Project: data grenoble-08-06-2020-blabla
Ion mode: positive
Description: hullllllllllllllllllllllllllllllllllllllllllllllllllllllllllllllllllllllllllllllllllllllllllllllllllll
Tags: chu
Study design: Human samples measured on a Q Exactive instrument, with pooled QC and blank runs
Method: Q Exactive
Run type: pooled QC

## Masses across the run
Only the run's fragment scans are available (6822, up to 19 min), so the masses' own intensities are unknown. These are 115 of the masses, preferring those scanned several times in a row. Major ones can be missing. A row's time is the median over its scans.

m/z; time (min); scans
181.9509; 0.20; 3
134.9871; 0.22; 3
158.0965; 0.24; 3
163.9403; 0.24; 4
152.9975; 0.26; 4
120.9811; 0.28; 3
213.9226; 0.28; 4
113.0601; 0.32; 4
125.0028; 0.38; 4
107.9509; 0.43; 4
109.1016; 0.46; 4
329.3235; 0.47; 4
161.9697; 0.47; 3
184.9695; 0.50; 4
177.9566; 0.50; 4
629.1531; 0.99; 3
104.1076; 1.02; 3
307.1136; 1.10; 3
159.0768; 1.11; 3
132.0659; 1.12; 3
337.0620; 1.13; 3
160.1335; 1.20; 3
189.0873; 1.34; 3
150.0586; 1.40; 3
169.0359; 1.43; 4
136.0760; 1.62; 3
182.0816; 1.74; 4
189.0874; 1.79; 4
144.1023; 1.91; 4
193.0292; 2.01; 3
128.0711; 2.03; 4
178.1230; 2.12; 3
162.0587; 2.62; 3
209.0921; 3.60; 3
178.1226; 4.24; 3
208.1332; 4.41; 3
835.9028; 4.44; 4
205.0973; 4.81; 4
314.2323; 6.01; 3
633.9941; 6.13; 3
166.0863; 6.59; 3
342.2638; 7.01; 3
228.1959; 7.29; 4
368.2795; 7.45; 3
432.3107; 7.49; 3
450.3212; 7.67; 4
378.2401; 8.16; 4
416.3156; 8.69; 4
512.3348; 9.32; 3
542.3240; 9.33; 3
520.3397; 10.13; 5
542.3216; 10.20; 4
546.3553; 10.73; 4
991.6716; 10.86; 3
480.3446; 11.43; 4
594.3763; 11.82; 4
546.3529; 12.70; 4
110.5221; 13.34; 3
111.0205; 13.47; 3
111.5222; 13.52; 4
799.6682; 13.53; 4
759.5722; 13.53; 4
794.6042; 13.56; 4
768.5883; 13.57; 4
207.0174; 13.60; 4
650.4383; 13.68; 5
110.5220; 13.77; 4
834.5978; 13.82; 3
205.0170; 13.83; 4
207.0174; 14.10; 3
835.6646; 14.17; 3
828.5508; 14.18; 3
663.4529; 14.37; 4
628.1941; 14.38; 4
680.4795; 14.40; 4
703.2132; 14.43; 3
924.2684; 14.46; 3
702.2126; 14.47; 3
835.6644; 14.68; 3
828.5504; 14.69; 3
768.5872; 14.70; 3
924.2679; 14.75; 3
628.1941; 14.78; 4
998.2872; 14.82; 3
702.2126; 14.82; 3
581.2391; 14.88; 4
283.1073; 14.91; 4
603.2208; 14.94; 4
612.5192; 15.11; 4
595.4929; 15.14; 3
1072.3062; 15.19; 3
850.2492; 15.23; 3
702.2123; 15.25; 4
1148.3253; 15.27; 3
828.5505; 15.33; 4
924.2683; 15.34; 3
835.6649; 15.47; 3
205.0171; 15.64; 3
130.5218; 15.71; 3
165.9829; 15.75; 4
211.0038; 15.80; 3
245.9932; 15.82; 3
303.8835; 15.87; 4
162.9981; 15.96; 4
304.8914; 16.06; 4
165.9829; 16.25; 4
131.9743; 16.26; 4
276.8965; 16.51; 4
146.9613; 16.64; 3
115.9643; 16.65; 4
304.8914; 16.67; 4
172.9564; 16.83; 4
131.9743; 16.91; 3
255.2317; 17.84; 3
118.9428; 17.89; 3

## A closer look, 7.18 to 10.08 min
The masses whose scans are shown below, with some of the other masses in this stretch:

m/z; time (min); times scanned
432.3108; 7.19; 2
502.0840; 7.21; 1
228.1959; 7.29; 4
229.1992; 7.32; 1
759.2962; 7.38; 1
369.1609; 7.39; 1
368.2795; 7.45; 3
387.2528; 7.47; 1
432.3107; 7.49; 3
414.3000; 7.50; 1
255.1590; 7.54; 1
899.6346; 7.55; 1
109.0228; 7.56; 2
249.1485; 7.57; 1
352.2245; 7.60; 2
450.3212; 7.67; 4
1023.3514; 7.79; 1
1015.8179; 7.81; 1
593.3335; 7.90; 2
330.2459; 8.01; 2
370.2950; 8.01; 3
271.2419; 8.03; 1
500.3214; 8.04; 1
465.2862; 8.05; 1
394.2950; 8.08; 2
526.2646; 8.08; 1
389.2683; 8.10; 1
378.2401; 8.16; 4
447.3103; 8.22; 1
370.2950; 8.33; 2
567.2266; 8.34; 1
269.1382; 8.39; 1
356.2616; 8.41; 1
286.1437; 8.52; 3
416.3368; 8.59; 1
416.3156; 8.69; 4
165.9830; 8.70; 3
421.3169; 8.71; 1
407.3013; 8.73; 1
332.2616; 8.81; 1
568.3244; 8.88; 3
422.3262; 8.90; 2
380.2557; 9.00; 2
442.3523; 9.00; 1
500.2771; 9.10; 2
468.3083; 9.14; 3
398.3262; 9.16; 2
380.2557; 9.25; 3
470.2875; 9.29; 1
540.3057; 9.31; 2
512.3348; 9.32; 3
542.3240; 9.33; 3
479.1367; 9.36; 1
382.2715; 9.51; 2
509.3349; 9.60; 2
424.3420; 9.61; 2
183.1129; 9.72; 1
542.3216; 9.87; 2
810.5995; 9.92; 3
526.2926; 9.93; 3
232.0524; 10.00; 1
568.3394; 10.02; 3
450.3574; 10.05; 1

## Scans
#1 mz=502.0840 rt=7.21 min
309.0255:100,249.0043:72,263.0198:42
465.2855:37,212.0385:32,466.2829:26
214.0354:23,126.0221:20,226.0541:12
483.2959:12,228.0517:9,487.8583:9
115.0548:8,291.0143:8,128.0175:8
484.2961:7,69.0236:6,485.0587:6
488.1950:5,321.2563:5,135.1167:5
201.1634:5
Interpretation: Small ions: 115.0548 C9H7+. Candidate ion formulas, none certain: C20H24NO10S2+, score 0.19.

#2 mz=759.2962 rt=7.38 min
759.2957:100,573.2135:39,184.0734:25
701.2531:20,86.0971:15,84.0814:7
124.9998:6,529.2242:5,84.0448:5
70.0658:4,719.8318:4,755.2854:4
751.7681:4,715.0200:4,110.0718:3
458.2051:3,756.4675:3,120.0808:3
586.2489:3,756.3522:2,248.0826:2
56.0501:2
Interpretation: Small ions: 120.0808 C8H10N+, 110.0718 C5H8N3+, 86.0971 C5H12N+, 84.0814 C5H10N+, 84.0448 C4H6NO+, 70.0658 C4H8N+, 56.0501 C3H6N+.

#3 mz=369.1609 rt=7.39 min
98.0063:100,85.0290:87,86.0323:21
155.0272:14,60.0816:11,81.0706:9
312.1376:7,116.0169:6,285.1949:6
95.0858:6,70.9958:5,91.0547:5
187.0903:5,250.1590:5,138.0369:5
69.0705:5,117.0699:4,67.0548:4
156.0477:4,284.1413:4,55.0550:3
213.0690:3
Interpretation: Small ions: 95.0858 C7H11+, 91.0547 C7H7+, 85.0290 C4H5O2+, 81.0706 C6H9+.

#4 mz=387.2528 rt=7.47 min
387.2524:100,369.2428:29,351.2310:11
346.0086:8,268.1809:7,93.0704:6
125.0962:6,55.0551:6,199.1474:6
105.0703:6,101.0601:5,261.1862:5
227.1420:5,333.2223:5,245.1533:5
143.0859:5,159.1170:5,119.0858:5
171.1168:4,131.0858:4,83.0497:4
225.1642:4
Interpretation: Ion formula C24H35O4+; adduct and structure open. Estimated probability 0.99. Likely class: Steroids and steroid derivatives.
Peak assignments: 55.0551: C4H7+; 83.0497: C5H7O+; 93.0704: C7H9+; 101.0601: C5H9O2+; 105.0703: C8H9+; 119.0858: C9H11+; 125.0962: C8H13O+; 131.0858: C10H11+; 143.0859: C11H11+; 159.1170: C12H15+; 171.1168: C13H15+; 225.1642: C17H21+; 261.1862: C17H25O2+; 333.2223: C24H29O+ loss of 3 H2O; 369.2428: C24H33O3+ loss of H2O; 387.2524: C24H35O4+ (precursor)
Possible structures (probability): 12alpha-hydroxy-3-oxochola-4,6-dien-24-oate, CC(CCC(=O)O)C1CCC2C3C=CC4=CC(=O)CCC4(C)C3CC(O)C12C as [M+H]+ 0.14; 7alpha,12alpha-dihydroxy-3-oxochol-4-en-24-oate, CC(CCC(=O)O)C1CCC2C3C(O)CC4=CC(=O)CCC4(C)C3CC(O)C12C as [M+H-H2O]+ 0.04; none of these 0.82

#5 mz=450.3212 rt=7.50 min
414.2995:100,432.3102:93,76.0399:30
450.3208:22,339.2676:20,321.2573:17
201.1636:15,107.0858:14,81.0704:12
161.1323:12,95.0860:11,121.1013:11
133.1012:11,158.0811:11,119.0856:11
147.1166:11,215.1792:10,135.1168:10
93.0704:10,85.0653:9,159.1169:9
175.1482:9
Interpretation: Ion formula C26H44NO5+; adduct and structure open.

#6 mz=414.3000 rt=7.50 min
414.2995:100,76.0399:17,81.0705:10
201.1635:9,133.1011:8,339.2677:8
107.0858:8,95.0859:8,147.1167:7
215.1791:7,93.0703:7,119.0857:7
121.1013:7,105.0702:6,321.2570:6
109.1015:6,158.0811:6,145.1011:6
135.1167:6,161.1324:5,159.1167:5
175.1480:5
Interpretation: Ion formula C26H40NO3+; adduct and structure open. Estimated probability 1.00. Likely class: Steroids and steroid derivatives. May be an in-source fragment.
Peak assignments: 76.0399: C2H6NO2+; 81.0705: C6H9+; 93.0703: C7H9+; 95.0859: C7H11+; 105.0702: C8H9+; 107.0858: C8H11+; 109.1015: C8H13+; 119.0857: C9H11+; 121.1013: C9H13+; 133.1011: C10H13+; 135.1167: C10H15+; 145.1011: C11H13+; 147.1167: C11H15+; 158.0811: C7H12NO3+; 159.1167: C12H15+; 161.1324: C12H17+; 175.1480: C13H19+; 201.1635: C15H21+; 215.1791: C16H23+; 414.2995: C26H40NO3+ (precursor)

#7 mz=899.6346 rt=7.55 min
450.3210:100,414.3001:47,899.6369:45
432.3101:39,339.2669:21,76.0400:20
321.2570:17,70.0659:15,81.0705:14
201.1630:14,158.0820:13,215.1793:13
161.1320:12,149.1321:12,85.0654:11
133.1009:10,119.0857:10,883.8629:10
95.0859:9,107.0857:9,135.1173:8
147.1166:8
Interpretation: Ion formula C52H87N2O10+; adduct and structure open. Estimated probability 1.00. Likely class: Steroids and steroid derivatives.
Peak assignments: 70.0659: C4H8N+; 76.0400: C2H6NO2+; 81.0705: C6H9+; 85.0654: C5H9O+; 95.0859: C7H11+; 107.0857: C8H11+; 119.0857: C9H11+; 133.1009: C10H13+; 135.1173: C10H15+; 147.1166: C11H15+; 149.1321: C11H17+; 158.0820: C7H12NO3+; 161.1320: C12H17+; 215.1793: C16H23+; 414.3001: C26H40NO3+; 899.6369: C52H87N2O10+ (precursor)

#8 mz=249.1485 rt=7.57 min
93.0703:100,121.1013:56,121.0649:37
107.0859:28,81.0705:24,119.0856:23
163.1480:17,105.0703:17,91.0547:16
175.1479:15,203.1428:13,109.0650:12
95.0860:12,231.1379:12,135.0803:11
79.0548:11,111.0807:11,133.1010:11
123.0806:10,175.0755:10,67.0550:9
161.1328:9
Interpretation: C15H21O3+; most likely C15H20O3 as [M+H]+. No structure assigned. Estimated probability 0.75.
Peak assignments: 67.0550: C5H7+; 79.0548: C6H7+; 81.0705: C6H9+; 91.0547: C7H7+; 93.0703: C7H9+; 95.0860: C7H11+; 105.0703: C8H9+; 107.0859: C8H11+; 109.0650: C7H9O+; 111.0807: C7H11O+; 119.0856: C9H11+; 121.0649: C8H9O+; 121.1013: C9H13+; 123.0806: C8H11O+; 133.1010: C10H13+; 135.0803: C9H11O+; 161.1328: C12H17+ loss of C3H4O3; 163.1480: C12H19+ loss of C3H2O3; 175.0755: C11H11O2+ loss of C4H10O; 175.1479: C13H19+ loss of C2H2O3; 203.1428: C14H19O+ loss of CH2O2; 231.1379: C15H19O2+ loss of H2O

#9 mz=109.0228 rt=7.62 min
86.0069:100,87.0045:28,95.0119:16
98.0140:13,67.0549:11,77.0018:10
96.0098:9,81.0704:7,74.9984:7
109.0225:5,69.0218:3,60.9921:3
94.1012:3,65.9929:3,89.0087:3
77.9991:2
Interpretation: No annotation.

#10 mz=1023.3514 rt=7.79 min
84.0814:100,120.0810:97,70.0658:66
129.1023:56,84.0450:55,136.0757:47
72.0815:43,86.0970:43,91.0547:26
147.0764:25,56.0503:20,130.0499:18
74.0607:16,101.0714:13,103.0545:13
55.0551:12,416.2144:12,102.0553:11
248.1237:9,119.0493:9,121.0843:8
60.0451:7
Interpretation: Small ions: 147.0764 C5H11N2O3+, 136.0757 C8H10NO+, 130.0499 C5H8NO3+, 129.1023 C6H13N2O+, 120.0810 C8H10N+, 103.0545 C8H7+, 102.0553 C4H8NO2+, 101.0714 C4H9N2O+, 91.0547 C7H7+, 86.0970 C5H12N+, 84.0814 C5H10N+, 84.0450 C4H6NO+, 74.0607 C3H8NO+, 72.0815 C4H10N+, 70.0658 C4H8N+, 60.0451 C2H6NO+.

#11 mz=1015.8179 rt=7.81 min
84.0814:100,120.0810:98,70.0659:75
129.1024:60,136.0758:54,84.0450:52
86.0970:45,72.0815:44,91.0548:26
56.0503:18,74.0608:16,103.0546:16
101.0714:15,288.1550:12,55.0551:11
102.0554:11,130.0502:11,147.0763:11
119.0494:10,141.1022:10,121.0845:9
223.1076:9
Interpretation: Small ions: 136.0758 C8H10NO+, 130.0502 C5H8NO3+, 129.1024 C6H13N2O+, 120.0810 C8H10N+, 103.0546 C8H7+, 102.0554 C4H8NO2+, 101.0714 C4H9N2O+, 91.0548 C7H7+, 86.0970 C5H12N+, 84.0814 C5H10N+, 84.0450 C4H6NO+, 74.0608 C3H8NO+, 72.0815 C4H10N+, 70.0659 C4H8N+.

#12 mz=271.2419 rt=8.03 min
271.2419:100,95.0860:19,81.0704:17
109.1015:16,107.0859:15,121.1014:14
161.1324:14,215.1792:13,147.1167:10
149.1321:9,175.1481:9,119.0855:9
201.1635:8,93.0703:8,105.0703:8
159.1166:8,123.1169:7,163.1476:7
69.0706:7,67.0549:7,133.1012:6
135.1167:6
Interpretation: Ion formula C20H31+; adduct and structure open. Estimated probability 1.00.
Peak assignments: 67.0549: C5H7+; 69.0706: C5H9+; 81.0704: C6H9+; 93.0703: C7H9+; 95.0860: C7H11+; 105.0703: C8H9+; 107.0859: C8H11+; 109.1015: C8H13+; 119.0855: C9H11+; 121.1014: C9H13+; 123.1169: C9H15+; 133.1012: C10H13+; 135.1167: C10H15+; 147.1167: C11H15+; 149.1321: C11H17+; 159.1166: C12H15+; 161.1324: C12H17+; 175.1481: C13H19+ loss of C7H12; 201.1635: C15H21+ loss of C5H10; 215.1792: C16H23+ loss of C4H8; 271.2419: C20H31+ (precursor)

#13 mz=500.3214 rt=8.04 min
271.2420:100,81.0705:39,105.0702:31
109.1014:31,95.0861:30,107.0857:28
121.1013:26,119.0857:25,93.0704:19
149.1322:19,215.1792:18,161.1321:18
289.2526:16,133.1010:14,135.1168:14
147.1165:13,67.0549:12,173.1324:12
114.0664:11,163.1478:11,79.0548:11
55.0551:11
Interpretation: C26H46NO8+; most likely C26H42O8 as [M+NH4]+. No structure assigned. Estimated probability 0.95.
Peak assignments: 55.0551: C4H7+; 67.0549: C5H7+; 79.0548: C6H7+; 81.0705: C6H9+; 93.0704: C7H9+; 95.0861: C7H11+; 105.0702: C8H9+; 107.0857: C8H11+; 109.1014: C8H13+; 119.0857: C9H11+; 121.1013: C9H13+; 133.1010: C10H13+; 135.1168: C10H15+; 147.1165: C11H15+; 149.1322: C11H17+; 161.1321: C12H17+; 163.1478: C12H19+; 173.1324: C13H17+; 215.1792: C16H23+; 271.2420: C20H31+; 289.2526: C20H33O+

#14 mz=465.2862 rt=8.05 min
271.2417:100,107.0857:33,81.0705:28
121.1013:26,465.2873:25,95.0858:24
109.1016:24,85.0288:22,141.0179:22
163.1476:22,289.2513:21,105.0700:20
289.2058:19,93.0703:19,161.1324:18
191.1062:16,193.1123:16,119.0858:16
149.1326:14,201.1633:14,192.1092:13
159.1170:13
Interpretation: Ion formula C26H41O7+; adduct and structure open. Estimated probability 0.99.
Peak assignments: 81.0705: C6H9+; 85.0288: C4H5O2+; 93.0703: C7H9+; 95.0858: C7H11+; 105.0700: C8H9+; 107.0857: C8H11+; 109.1016: C8H13+; 119.0858: C9H11+; 121.1013: C9H13+; 141.0179: C6H5O4+; 149.1326: C11H17+; 159.1170: C12H15+; 161.1324: C12H17+; 465.2873: C26H41O7+ (precursor)

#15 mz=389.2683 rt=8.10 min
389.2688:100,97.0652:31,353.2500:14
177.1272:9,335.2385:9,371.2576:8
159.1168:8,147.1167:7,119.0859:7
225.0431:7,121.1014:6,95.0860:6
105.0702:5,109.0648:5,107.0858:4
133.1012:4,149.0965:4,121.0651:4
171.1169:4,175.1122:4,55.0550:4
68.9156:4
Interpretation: Ion formula C24H37O4+; adduct and structure open. Estimated probability 1.00. Likely class: Steroids and steroid derivatives.
Peak assignments: 55.0550: C4H7+; 95.0860: C7H11+; 97.0652: C6H9O+; 105.0702: C8H9+; 107.0858: C8H11+; 109.0648: C7H9O+; 119.0859: C9H11+; 121.0651: C8H9O+; 121.1014: C9H13+; 133.1012: C10H13+; 147.1167: C11H15+; 149.0965: C10H13O+; 159.1168: C12H15+; 171.1169: C13H15+; 175.1122: C12H15O+; 177.1272: C12H17O+; 335.2385: C24H31O+ loss of 3 H2O; 389.2688: C24H37O4+ (precursor)

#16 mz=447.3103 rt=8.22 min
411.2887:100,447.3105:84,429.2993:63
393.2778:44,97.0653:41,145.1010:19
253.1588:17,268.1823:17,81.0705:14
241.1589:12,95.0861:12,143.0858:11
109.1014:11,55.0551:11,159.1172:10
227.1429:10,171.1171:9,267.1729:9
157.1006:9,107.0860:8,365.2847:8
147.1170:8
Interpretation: C27H43O5+; most likely C27H42O5 as [M+H]+. No structure assigned.

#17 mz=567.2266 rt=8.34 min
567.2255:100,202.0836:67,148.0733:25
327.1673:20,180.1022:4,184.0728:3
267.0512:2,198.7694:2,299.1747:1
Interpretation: Candidate ion formulas, none certain: C29H35N4O6S+, score 0.09.

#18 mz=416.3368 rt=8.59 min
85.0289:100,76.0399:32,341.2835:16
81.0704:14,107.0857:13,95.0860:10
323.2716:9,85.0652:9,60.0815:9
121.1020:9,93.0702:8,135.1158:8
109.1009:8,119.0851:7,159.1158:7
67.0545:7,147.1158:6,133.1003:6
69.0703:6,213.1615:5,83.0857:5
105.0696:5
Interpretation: CAR 16:0;O, C23H45NO5, [M+H]+; acylcarnitine by its class-specific fragments. Only the carbons, unsaturation and extra oxygens of the chain are known.
Peak assignments: 60.0815: C3H10N+; 67.0545: C5H7+; 69.0703: C5H9+; 76.0399: C2H6NO2+; 81.0704: C6H9+; 83.0857: C6H11+; 85.0289: C4H5O2+; 85.0652: C5H9O+; 93.0702: C7H9+; 95.0860: C7H11+; 105.0696: C8H9+; 107.0857: C8H11+; 109.1009: C8H13+; 119.0851: C9H11+; 121.1020: C9H13+

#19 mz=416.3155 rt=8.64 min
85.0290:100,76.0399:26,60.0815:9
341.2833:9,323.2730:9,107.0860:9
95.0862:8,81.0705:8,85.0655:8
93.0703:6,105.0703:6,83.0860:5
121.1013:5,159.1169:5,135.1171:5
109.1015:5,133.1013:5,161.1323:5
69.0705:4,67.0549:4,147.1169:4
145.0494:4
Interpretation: [M+H-H2O]+ of C26H43NO4; probably Glycolithocholic acid, CC(CCC(=O)NCC(=O)O)C1CCC2C3CCC4CC(O)CCC4(C)C3CCC12C or a near isomer. Estimated probability 0.80. Likely class: Steroids and steroid derivatives.
Peak assignments: 60.0815: C3H10N+; 67.0549: C5H7+; 69.0705: C5H9+; 76.0399: C2H6NO2+; 81.0705: C6H9+; 83.0860: C6H11+; 85.0290: C4H5O2+; 85.0655: C5H9O+; 93.0703: C7H9+; 95.0862: C7H11+; 105.0703: C8H9+; 107.0860: C8H11+; 109.1015: C8H13+; 121.1013: C9H13+; 133.1013: C10H13+; 135.1171: C10H15+; 147.1169: C11H15+; 159.1169: C12H15+; 161.1323: C12H17+
Possible structures for C26H43NO4 [M+H-H2O]+ (probability): Glycolithocholic acid, CC(CCC(=O)NCC(=O)O)C1CCC2C3CCC4CC(O)CCC4(C)C3CCC12C 0.43; CC(CCC(=O)O)C1CCC2C3CCC4CC(OC(=O)CN)CCC4(C)C3CCC12C 0.10; CC(CCC(=O)O)C1CCC2C3CCC4CC(NCC(=O)O)CCC4(C)C3CCC12C 0.09; none of these 0.38

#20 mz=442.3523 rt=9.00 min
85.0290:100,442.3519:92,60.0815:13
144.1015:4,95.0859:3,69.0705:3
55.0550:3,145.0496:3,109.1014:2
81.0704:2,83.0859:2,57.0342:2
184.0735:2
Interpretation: [M+H]+ of CAR 18:1;O, C25H47NO5 (rule-based lipid annotation).
Peak assignments: 60.0815: C3H10N+; 85.0290: C4H5O2+; 144.1015: C7H14NO2+; 442.3519: C25H48NO5+ (precursor)

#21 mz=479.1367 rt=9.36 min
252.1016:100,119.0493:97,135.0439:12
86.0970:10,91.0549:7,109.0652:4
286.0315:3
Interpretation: Ion formula C26H24ClN2O5+; adduct and structure open. Estimated probability 0.92. Likely class: Benzene and substituted derivatives.
Peak assignments: 86.0970: C5H12N+; 91.0549: C7H7+; 119.0493: C8H7O+; 135.0439: C8H7O2+

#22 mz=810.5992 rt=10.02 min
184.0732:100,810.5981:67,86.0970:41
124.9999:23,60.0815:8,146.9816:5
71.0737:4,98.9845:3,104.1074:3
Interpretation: Small ions: 86.0970 C5H12N+, 60.0815 C3H10N+.

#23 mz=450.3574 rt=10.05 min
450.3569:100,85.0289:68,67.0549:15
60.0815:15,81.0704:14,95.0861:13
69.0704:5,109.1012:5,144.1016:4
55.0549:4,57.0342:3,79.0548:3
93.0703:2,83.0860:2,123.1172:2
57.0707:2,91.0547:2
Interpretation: Ion formula C27H48NO4+; adduct and structure open. Estimated probability 1.00. Likely class: Fatty Acyls.
Peak assignments: 55.0549: C4H7+; 57.0342: C3H5O+; 60.0815: C3H10N+; 67.0549: C5H7+; 69.0704: C5H9+; 79.0548: C6H7+; 81.0704: C6H9+; 85.0289: C4H5O2+; 95.0861: C7H11+; 109.1012: C8H13+; 144.1016: C7H14NO2+; 450.3569: C27H48NO4+ (precursor)

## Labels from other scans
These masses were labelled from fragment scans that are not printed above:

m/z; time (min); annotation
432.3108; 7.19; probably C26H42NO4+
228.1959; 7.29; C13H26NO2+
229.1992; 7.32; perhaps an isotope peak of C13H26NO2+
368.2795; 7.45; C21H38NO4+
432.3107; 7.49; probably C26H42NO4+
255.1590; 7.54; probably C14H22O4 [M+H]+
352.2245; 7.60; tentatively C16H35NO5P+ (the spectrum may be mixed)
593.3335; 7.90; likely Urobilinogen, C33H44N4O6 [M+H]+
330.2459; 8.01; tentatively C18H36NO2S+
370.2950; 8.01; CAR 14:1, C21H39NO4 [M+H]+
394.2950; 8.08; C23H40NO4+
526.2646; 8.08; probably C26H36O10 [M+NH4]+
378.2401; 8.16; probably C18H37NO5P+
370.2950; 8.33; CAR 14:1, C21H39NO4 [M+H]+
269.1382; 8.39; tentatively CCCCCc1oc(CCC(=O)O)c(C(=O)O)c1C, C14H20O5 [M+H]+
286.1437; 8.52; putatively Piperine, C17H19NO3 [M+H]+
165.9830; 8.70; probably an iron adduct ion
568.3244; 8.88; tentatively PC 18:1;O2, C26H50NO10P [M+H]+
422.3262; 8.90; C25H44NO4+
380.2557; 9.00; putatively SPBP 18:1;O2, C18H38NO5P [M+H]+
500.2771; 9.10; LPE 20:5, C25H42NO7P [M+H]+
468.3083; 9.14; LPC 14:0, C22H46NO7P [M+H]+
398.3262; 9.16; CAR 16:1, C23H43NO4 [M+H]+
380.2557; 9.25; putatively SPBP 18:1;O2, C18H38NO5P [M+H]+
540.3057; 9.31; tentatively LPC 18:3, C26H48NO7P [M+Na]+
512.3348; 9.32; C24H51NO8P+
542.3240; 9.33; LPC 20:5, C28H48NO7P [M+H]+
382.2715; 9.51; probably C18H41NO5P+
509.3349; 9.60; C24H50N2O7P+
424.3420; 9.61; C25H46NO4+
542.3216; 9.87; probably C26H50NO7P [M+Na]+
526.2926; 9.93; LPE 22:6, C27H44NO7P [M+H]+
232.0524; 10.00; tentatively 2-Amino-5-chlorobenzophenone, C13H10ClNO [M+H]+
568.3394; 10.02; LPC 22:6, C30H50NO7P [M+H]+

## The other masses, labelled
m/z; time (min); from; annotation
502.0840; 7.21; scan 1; unlabelled
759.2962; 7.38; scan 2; unlabelled
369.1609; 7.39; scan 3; unlabelled
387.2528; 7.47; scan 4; C24H35O4+
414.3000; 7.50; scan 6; C26H40NO3+
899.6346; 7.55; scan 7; C52H87N2O10+
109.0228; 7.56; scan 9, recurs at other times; unlabelled (perhaps background, or a peak's tail)
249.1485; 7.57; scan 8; probably C15H20O3 [M+H]+
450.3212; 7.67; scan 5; probably C26H44NO5+
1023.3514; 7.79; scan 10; unlabelled
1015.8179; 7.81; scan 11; unlabelled
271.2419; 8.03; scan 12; C20H31+
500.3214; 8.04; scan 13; probably C26H42O8 [M+NH4]+
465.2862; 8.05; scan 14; C26H41O7+
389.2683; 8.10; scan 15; C24H37O4+
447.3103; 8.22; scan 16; probably C27H42O5 [M+H]+
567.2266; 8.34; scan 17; unlabelled
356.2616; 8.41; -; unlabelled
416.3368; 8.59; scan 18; CAR 16:0;O, C23H45NO5 [M+H]+
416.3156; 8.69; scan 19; likely Glycolithocholic acid or an isomer, C26H43NO4 [M+H-H2O]+
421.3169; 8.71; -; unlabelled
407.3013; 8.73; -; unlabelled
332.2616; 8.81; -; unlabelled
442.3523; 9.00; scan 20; CAR 18:1;O, C25H47NO5 [M+H]+
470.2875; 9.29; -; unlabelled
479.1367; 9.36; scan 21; C26H24ClN2O5+
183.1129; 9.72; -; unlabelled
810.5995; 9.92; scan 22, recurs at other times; unlabelled (perhaps background, or a peak's tail)
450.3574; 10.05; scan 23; C27H48NO4+